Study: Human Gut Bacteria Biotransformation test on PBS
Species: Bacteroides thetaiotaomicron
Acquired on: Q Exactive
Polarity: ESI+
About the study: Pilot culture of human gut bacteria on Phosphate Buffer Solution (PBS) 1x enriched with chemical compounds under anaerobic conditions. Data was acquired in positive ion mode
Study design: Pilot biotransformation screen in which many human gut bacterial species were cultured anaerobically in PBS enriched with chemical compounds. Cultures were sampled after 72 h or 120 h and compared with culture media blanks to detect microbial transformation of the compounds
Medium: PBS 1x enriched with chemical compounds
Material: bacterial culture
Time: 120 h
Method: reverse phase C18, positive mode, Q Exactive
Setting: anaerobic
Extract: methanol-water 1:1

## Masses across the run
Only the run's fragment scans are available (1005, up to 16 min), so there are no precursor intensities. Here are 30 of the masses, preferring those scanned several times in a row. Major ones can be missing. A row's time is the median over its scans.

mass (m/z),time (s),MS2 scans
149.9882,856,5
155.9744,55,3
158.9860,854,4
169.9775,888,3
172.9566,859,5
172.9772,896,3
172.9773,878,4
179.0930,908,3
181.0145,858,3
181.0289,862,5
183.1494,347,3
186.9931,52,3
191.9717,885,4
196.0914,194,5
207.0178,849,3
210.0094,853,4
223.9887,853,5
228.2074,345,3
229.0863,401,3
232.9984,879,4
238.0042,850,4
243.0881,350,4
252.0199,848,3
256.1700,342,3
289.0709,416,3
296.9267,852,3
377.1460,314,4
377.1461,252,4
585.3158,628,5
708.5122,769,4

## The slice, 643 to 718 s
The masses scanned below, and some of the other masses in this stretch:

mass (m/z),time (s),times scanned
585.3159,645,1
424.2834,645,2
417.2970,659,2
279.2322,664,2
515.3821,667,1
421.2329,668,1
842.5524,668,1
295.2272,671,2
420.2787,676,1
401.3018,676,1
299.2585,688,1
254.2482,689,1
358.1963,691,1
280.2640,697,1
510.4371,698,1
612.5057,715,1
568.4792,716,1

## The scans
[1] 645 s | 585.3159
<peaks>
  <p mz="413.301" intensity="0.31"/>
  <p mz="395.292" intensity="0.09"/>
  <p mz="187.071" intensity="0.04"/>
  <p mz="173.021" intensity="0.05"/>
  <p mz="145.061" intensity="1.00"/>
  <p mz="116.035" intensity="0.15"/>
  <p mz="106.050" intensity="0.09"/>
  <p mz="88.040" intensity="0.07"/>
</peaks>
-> Ion C25H50N2O11P+, likely [M+H]+ of C25H49N2O11P; structure open.
Assigned peaks:
- 413.301 C22H41N2O5+ loss of C3H9O6P
- 187.071 C7H11N2O4+
- 173.021 C3H10O6P+
- 145.061 C5H9N2O3+
- 116.035 C4H6NO3+
- 106.050 C3H8NO3+
- 88.040 C3H6NO2+
Candidates for C25H49N2O11P [M+H]+, with the chance of each:
- CC(C)CCCCCCCCCCCC(O)CC(=O)NCC(=O)NC(COP(=O)(O)OCC(O)CO)C(=O)O (in silico) 0.15
- other 0.85

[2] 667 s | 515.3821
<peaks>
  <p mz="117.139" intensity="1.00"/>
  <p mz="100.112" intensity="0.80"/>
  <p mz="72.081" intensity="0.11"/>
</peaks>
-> Unassigned.

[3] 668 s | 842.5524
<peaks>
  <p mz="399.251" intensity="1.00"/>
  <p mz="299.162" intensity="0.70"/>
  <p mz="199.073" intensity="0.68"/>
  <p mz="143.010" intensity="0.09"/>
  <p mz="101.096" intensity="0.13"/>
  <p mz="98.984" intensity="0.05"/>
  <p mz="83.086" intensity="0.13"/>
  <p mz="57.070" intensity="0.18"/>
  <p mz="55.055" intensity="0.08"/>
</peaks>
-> No confident match or formula.

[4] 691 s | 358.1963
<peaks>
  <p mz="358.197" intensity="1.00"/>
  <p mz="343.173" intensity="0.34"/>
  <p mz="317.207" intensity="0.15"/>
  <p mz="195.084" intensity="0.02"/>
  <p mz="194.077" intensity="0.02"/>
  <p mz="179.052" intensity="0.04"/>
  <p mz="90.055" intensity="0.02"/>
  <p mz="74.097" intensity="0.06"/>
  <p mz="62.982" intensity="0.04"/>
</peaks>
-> Unassigned.

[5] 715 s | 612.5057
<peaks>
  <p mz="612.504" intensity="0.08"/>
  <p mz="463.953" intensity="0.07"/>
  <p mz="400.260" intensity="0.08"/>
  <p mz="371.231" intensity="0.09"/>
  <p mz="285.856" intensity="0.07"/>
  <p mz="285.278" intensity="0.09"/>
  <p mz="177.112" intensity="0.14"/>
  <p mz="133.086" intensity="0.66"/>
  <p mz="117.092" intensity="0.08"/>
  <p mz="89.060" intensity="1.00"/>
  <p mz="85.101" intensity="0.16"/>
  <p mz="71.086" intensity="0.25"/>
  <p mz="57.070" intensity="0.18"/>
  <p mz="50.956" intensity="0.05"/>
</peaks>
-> [M+NH4]+ of C32H66O9; a weak lead is CCCCCCCCCCCCCCCCOCCOCCOCCOCCOCCOCCOCCOCCO or something close to it.
Assigned peaks:
- 612.504 C32H70NO9+ precursor
- 117.092 C6H13O2+
- 85.101 C6H13+
- 71.086 C5H11+
- 57.070 C4H9+

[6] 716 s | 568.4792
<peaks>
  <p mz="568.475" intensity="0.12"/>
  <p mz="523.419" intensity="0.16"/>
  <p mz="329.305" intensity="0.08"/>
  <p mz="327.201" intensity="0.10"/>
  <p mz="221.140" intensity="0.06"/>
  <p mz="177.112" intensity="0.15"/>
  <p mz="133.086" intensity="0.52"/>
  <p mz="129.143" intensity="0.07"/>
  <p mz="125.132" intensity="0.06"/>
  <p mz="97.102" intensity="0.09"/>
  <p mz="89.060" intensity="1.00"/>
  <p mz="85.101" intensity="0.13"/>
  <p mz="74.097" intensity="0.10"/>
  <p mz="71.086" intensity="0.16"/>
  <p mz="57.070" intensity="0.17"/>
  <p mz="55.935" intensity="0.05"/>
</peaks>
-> [M+NH4]+ of C30H62O8; a weak lead is CCCCCCCCCCCCCCCCOCCOCCOCCOCCOCCOCCOCCO or something close to it.
Assigned peaks:
- 568.475 C30H66NO8+ precursor
- 327.201 C14H31O8+
- 125.132 C9H17+
- 97.102 C7H13+
- 85.101 C6H13+
- 71.086 C5H11+
- 57.070 C4H9+

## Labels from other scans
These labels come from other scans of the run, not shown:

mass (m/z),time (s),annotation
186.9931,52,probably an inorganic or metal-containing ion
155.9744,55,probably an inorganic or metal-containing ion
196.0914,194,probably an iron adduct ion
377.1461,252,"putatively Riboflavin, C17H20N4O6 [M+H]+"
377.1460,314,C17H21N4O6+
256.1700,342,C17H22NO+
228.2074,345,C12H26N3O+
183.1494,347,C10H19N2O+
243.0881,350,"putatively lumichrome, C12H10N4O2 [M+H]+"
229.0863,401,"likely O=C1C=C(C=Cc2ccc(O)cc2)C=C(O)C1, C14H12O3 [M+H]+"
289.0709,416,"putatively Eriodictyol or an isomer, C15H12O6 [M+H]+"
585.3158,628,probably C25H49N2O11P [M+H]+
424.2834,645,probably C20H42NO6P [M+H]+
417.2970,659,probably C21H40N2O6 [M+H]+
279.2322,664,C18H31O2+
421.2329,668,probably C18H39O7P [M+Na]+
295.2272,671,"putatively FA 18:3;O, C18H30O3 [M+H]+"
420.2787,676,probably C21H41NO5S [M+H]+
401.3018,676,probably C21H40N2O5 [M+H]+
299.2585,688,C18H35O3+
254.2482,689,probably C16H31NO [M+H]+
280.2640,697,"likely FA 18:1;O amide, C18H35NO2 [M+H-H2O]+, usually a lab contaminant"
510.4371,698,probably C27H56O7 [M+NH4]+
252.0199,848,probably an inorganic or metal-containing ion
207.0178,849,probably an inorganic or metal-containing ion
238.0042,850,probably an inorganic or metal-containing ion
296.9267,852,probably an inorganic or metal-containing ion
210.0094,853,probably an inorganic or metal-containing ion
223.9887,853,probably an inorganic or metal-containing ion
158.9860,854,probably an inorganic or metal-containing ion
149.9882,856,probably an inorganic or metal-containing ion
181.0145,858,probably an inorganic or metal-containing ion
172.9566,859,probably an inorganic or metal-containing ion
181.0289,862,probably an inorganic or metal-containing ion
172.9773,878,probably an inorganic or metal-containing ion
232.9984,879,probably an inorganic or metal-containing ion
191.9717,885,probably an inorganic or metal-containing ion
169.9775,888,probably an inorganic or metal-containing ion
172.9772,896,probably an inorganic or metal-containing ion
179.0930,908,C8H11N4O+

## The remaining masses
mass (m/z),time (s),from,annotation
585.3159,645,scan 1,probably C25H49N2O11P [M+H]+
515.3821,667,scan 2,unknown
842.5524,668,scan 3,unknown
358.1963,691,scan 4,unknown
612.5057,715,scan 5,"tentatively CCCCCCCCCCCCCCCCOCCOCCOCCOCCOCCOCCOCCOCCO or an isomer, C32H66O9 [M+NH4]+, usually a lab contaminant"
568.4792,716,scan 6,"tentatively CCCCCCCCCCCCCCCCOCCOCCOCCOCCOCCOCCOCCO or an isomer, C30H62O8 [M+NH4]+, usually a lab contaminant"
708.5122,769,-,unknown